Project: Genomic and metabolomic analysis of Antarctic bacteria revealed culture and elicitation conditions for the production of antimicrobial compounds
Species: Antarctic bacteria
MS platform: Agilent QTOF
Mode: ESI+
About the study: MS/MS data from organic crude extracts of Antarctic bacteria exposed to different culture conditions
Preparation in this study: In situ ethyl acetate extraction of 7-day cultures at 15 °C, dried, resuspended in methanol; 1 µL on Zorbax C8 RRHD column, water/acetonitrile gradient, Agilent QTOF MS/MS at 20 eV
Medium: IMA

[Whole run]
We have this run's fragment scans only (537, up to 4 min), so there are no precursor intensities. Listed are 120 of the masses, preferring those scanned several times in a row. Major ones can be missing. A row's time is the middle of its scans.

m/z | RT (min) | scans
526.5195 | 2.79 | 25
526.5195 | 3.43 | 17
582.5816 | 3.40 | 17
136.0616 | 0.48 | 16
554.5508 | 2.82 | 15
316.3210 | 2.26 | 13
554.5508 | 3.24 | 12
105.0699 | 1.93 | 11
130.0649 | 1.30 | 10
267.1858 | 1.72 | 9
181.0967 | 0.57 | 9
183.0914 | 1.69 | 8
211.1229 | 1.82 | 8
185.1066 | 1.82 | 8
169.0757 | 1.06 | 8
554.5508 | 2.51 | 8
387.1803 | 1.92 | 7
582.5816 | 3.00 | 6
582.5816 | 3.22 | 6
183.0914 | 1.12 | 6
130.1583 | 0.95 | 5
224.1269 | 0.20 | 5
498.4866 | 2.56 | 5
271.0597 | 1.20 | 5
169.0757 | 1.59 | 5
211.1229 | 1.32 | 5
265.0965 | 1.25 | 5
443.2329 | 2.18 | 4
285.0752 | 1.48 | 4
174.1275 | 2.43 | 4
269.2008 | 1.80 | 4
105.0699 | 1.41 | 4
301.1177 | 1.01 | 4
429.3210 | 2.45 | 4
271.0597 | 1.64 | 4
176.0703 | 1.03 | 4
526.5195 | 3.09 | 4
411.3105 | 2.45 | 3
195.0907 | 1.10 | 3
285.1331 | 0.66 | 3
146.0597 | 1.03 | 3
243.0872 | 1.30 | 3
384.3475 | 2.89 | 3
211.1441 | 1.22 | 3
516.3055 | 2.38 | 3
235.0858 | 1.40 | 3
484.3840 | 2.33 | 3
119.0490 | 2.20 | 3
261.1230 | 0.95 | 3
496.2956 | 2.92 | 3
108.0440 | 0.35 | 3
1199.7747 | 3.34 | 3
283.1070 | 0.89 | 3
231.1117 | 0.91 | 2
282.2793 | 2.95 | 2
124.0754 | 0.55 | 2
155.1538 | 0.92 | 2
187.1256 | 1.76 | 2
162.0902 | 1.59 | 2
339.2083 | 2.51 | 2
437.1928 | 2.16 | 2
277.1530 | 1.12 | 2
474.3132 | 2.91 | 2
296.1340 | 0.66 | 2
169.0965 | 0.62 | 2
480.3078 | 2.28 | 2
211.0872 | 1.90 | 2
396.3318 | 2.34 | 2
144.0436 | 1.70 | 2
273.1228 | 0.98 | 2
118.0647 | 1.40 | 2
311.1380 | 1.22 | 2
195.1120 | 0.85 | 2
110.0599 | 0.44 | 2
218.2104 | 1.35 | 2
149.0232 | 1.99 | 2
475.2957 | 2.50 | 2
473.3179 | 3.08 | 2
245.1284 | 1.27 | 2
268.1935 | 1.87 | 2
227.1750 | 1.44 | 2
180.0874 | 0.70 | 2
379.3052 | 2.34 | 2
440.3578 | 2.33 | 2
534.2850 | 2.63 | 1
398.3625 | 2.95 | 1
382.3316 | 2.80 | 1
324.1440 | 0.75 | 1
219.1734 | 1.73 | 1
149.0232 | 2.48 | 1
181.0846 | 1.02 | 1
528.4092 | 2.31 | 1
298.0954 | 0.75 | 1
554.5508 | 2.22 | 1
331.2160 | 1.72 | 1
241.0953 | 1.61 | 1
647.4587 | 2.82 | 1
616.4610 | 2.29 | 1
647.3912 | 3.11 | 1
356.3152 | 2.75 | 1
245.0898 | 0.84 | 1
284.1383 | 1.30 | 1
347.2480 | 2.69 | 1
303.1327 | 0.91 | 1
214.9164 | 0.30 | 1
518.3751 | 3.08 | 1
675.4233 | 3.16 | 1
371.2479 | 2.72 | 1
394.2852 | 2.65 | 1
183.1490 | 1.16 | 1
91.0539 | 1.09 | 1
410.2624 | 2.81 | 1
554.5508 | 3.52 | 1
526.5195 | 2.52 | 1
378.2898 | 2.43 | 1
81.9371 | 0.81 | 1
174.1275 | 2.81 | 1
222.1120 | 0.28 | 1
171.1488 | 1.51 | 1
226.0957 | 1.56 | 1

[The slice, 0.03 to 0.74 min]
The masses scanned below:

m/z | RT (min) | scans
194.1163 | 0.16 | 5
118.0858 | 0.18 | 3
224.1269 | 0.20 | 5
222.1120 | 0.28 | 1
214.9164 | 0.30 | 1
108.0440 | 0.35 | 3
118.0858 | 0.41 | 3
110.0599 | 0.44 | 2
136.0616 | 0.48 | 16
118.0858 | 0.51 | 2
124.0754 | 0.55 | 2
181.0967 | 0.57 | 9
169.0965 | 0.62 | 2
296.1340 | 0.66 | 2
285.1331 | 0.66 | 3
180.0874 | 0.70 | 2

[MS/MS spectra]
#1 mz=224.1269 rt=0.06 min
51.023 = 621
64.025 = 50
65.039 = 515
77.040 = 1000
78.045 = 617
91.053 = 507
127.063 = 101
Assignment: The ion is C12H18NO3+. A better scan would help confirm this.
Peaks:
51.023 = C4H3+
65.039 = C5H5+
91.053 = C7H7+

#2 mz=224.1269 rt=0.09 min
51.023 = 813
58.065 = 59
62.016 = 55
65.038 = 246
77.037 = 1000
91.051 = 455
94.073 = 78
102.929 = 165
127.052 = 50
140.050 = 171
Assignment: The ion is C12H18NO3+. A better scan would help confirm this.
Peaks:
51.023 = C4H3+
58.065 = C3H8N+
65.038 = C5H5+
77.037 = C6H5+
140.050 = C10H6N+

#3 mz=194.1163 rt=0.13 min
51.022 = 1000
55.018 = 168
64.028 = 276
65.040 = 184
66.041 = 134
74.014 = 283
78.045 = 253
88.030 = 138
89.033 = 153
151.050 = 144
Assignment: Best ion formula, uncertain: C11H16NO2+.
Peaks:
51.022 = C4H3+
55.018 = C3H3O+
65.040 = C5H5+

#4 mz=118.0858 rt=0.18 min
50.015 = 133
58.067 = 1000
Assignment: The ion is C5H12NO2+.
Peaks:
58.067 = C3H8N+

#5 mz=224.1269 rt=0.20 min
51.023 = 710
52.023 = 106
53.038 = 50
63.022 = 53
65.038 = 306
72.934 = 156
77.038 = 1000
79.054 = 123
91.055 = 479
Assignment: The ion is C12H18NO3+. A better scan would help confirm this.
Peaks:
51.023 = C4H3+
53.038 = C4H5+
63.022 = C5H3+
65.038 = C5H5+
77.038 = C6H5+
79.054 = C6H7+
91.055 = C7H7+

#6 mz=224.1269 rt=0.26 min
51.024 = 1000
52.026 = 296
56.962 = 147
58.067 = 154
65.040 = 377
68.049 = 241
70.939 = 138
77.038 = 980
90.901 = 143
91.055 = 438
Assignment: The ion is C12H18NO3+. A better scan would help confirm this.
Peaks:
51.024 = C4H3+
65.040 = C5H5+
68.049 = C4H6N+
77.038 = C6H5+
91.055 = C7H7+

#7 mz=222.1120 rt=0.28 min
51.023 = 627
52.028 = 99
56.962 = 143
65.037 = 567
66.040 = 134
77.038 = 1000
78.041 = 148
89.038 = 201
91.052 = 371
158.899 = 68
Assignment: The ion is C12H16NO3+.
Peaks:
51.023 = C4H3+
65.037 = C5H5+
77.038 = C6H5+
89.038 = C7H5+
91.052 = C7H7+

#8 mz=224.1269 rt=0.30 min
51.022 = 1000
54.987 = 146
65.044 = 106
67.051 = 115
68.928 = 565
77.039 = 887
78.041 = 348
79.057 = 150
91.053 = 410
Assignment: The ion is C12H18NO3+. A better scan would help confirm this.
Peaks:
51.022 = C4H3+
77.039 = C6H5+
91.053 = C7H7+

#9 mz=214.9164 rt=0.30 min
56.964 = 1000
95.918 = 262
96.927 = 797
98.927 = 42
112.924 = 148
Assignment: Reads as inorganic or metal-containing ion.

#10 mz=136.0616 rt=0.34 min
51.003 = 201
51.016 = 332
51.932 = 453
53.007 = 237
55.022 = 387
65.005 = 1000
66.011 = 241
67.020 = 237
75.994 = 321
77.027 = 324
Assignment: Best ion formula, uncertain: C5H6N5+. Much of the strong signal is not assigned to this ion.

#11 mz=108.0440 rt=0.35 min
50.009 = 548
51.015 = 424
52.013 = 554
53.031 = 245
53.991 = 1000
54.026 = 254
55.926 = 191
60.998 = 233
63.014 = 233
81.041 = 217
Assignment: Best ion formula, uncertain: C6H6NO+. A better scan would help confirm this. Much of the strong signal is not assigned to this ion.

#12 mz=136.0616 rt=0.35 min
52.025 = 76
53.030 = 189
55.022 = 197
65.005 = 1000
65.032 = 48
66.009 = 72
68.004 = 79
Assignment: Best ion formula, uncertain: C5H6N5+. A better scan would help confirm this. Much of the strong signal is not assigned to this ion.

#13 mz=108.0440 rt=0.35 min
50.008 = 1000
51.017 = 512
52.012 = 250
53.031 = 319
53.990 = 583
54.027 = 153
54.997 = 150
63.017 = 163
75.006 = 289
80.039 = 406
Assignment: The ion is C6H6NO+. A better scan would help confirm this. Much of the strong signal is not assigned to this ion.

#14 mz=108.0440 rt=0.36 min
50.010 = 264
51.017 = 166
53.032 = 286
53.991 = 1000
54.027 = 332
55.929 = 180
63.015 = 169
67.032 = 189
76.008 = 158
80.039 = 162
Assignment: Best ion formula, uncertain: C6H6NO+. A better scan would help confirm this. Much of the strong signal is not assigned to this ion.

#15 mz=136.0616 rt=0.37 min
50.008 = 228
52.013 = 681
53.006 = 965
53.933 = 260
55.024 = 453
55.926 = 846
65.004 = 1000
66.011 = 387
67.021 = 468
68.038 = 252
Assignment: Best ion formula, uncertain: C5H6N5+. A better scan would help confirm this. Much of the strong signal is not assigned to this ion.

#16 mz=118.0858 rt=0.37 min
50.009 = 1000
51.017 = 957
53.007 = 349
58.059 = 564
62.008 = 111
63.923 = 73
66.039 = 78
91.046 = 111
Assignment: Best ion formula, uncertain: C5H12NO2+. A better scan would help confirm this. Much of the strong signal is not assigned to this ion.

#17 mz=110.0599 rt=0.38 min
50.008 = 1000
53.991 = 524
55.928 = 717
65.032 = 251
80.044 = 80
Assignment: Best ion formula, uncertain: C6H8NO+. Much of the strong signal is not assigned to this ion.

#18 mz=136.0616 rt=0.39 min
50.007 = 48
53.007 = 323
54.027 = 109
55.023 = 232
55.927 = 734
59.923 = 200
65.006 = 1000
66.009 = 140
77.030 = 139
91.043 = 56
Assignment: Best ion formula, uncertain: C5H6N5+. Much of the strong signal is not assigned to this ion.

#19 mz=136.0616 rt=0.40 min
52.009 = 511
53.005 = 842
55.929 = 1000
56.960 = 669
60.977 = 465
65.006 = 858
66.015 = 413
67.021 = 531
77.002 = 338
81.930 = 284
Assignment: Best ion formula, uncertain: C5H6N5+. A better scan would help confirm this. Much of the strong signal is not assigned to this ion.

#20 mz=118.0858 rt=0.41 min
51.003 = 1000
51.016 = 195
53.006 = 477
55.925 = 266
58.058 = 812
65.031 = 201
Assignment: Best ion formula, uncertain: C5H12NO2+. Much of the strong signal is not assigned to this ion.

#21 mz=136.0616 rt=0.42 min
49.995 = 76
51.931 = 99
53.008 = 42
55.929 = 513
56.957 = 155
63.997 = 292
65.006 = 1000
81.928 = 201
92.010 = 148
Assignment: The ion is C5H6N5+. Much of the strong signal is not assigned to this ion.

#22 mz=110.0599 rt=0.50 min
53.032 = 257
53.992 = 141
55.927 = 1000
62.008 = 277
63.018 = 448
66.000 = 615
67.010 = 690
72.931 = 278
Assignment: The ion is C6H8NO+. A better scan would help confirm this. Much of the strong signal is not assigned to this ion.

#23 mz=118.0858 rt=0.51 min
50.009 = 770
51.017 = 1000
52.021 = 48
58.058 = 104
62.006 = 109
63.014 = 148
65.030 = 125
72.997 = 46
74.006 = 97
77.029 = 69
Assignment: The ion is C5H12NO2+. A better scan would help confirm this. Much of the strong signal is not assigned to this ion.

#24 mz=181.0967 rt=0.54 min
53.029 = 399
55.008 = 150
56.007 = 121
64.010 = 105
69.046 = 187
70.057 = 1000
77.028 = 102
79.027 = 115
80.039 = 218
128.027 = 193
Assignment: Best ion formula, uncertain: C9H13N2O2+. Much of the strong signal is not assigned to this ion.

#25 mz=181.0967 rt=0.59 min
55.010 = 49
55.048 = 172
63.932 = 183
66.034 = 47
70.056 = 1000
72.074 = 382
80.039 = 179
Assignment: Best ion formula, uncertain: C9H13N2O2+. A better scan would help confirm this. Much of the strong signal is not assigned to this ion.

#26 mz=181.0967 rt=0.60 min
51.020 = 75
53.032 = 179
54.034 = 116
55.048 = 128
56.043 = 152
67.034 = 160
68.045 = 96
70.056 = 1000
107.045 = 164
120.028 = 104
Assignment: Best ion formula, uncertain: C9H13N2O2+. Much of the strong signal is not assigned to this ion.

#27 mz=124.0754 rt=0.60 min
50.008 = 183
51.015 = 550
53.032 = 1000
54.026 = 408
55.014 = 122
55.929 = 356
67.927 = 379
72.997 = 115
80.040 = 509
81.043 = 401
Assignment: The ion is C7H10NO+. Much of the strong signal is not assigned to this ion.

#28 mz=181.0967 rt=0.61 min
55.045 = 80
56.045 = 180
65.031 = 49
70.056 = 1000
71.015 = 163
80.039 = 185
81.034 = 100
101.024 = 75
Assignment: Best ion formula, uncertain: C9H13N2O2+. A better scan would help confirm this. Much of the strong signal is not assigned to this ion.

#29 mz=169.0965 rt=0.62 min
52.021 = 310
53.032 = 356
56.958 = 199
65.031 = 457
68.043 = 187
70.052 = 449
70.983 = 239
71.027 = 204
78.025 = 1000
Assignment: Best ion formula, uncertain: C8H13N2O2+. A better scan would help confirm this. Much of the strong signal is not assigned to this ion.

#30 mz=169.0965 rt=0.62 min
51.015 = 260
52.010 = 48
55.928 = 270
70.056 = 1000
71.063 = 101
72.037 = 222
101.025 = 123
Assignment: Best ion formula, uncertain: C8H13N2O2+. A better scan would help confirm this. Much of the strong signal is not assigned to this ion.

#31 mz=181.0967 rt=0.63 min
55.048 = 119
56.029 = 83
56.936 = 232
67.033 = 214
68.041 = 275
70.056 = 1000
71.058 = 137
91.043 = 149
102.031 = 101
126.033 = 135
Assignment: Best ion formula, uncertain: C9H13N2O2+. A better scan would help confirm this. Much of the strong signal is not assigned to this ion.

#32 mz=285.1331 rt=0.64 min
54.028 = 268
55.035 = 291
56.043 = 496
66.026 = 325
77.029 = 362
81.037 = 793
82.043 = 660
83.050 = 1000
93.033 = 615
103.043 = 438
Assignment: Fragments with one fitting formula: 83.050 C5H7O+.

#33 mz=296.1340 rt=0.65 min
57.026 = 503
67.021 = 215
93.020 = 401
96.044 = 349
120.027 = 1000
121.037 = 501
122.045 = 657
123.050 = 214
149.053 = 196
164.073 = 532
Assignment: [M+H]+ of C12H17N5O4, probably N6,N6-Dimethyladenosine, CN(C)c1ncnc2c1ncn2C1OC(CO)C(O)C1O. A better scan would help confirm this.
Peaks:
96.044 = C5H6NO+
Possible structures for C12H17N5O4 [M+H]+ (probability):
N6,N6-Dimethyladenosine, CN(C)c1ncnc2c1ncn2C1OC(CO)C(O)C1O 73%
none of these 27%

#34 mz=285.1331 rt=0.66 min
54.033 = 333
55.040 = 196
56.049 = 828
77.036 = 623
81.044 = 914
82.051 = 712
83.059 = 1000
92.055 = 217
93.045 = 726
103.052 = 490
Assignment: Fragments with one fitting formula: 56.049 C3H6N+, 54.033 C3H4N+.

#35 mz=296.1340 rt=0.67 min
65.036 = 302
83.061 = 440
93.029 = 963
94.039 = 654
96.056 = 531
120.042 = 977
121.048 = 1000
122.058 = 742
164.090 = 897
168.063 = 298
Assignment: [M+H]+ of C12H17N5O4, probably N6,N6-Dimethyladenosine, CN(C)c1ncnc2c1ncn2C1OC(CO)C(O)C1O.
Peaks:
83.061 = C4H7N2+
94.039 = C4H4N3+
96.056 = C4H6N3+
164.090 = C6H14NO4+
Possible structures for C12H17N5O4 [M+H]+ (probability):
N6,N6-Dimethyladenosine, CN(C)c1ncnc2c1ncn2C1OC(CO)C(O)C1O 82%
none of these 18%

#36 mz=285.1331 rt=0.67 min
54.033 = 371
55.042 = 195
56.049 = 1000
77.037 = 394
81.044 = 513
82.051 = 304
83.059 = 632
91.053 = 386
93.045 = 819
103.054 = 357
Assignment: Candidate ion formulas, none certain: C15H17N4O2+ 0.49. Fragments with one fitting formula: 56.049 C3H6N+, 54.033 C3H4N+.

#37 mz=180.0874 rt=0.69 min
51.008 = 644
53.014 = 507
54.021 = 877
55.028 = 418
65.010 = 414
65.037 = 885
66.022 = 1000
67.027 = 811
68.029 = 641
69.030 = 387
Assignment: Ion C7H10N5O+, likely [M+H]+ of C7H9N5O; structure open. A better scan would help confirm this.
Peaks:
53.014 = C2HN2+
55.028 = C2H3N2+

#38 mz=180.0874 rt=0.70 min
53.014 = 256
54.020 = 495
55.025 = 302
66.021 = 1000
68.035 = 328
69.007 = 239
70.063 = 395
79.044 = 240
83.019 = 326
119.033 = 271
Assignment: Ion C7H10N5O+, likely [M+H]+ of C7H9N5O; structure open. A better scan would help confirm this.
Peaks:
53.014 = C2HN2+
69.007 = C2HN2O+
119.033 = C5H3N4+
Possible structures for C7H9N5O [M+H]+ (probability):
1-methyl-2-(methylamino)-7H-purin-6-one, CNc1nc2nc[nH]c2c(=O)n1C 9%
Cn1cnc2c1c(O)nc(=N)n2C 4%
CN(C)c1nc2nc[nH]c2c(=O)[nH]1 3%
none of these 84%

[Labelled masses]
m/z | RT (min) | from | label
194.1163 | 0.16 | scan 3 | tentatively C11H16NO2+
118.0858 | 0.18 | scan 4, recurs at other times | C5H12NO2+ (perhaps background, or a peak's tail)
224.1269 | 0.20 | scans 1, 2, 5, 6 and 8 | probably C12H18NO3+
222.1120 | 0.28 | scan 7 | C12H16NO3+
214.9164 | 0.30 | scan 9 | probably an inorganic or metal-containing ion
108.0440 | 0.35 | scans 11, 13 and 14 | tentatively C6H6NO+ (the spectrum may be mixed)
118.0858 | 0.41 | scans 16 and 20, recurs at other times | tentatively C5H12NO2+ (the spectrum may be mixed) (perhaps background, or a peak's tail)
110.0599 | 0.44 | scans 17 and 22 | tentatively C6H8NO+ (the spectrum may be mixed)
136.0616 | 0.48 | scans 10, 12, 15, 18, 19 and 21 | tentatively C5H6N5+ (the spectrum may be mixed)
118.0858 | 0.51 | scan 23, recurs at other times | probably C5H12NO2+ (the spectrum may be mixed) (perhaps background, or a peak's tail)
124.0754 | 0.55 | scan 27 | probably C7H10NO+ (the spectrum may be mixed)
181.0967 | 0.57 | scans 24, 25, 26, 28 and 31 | tentatively C9H13N2O2+ (the spectrum may be mixed)
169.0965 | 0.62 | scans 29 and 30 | tentatively C8H13N2O2+ (the spectrum may be mixed)
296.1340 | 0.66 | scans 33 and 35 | likely N6,N6-Dimethyladenosine, C12H17N5O4 [M+H]+
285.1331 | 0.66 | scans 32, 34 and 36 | unlabelled
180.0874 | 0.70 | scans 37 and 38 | probably C7H9N5O [M+H]+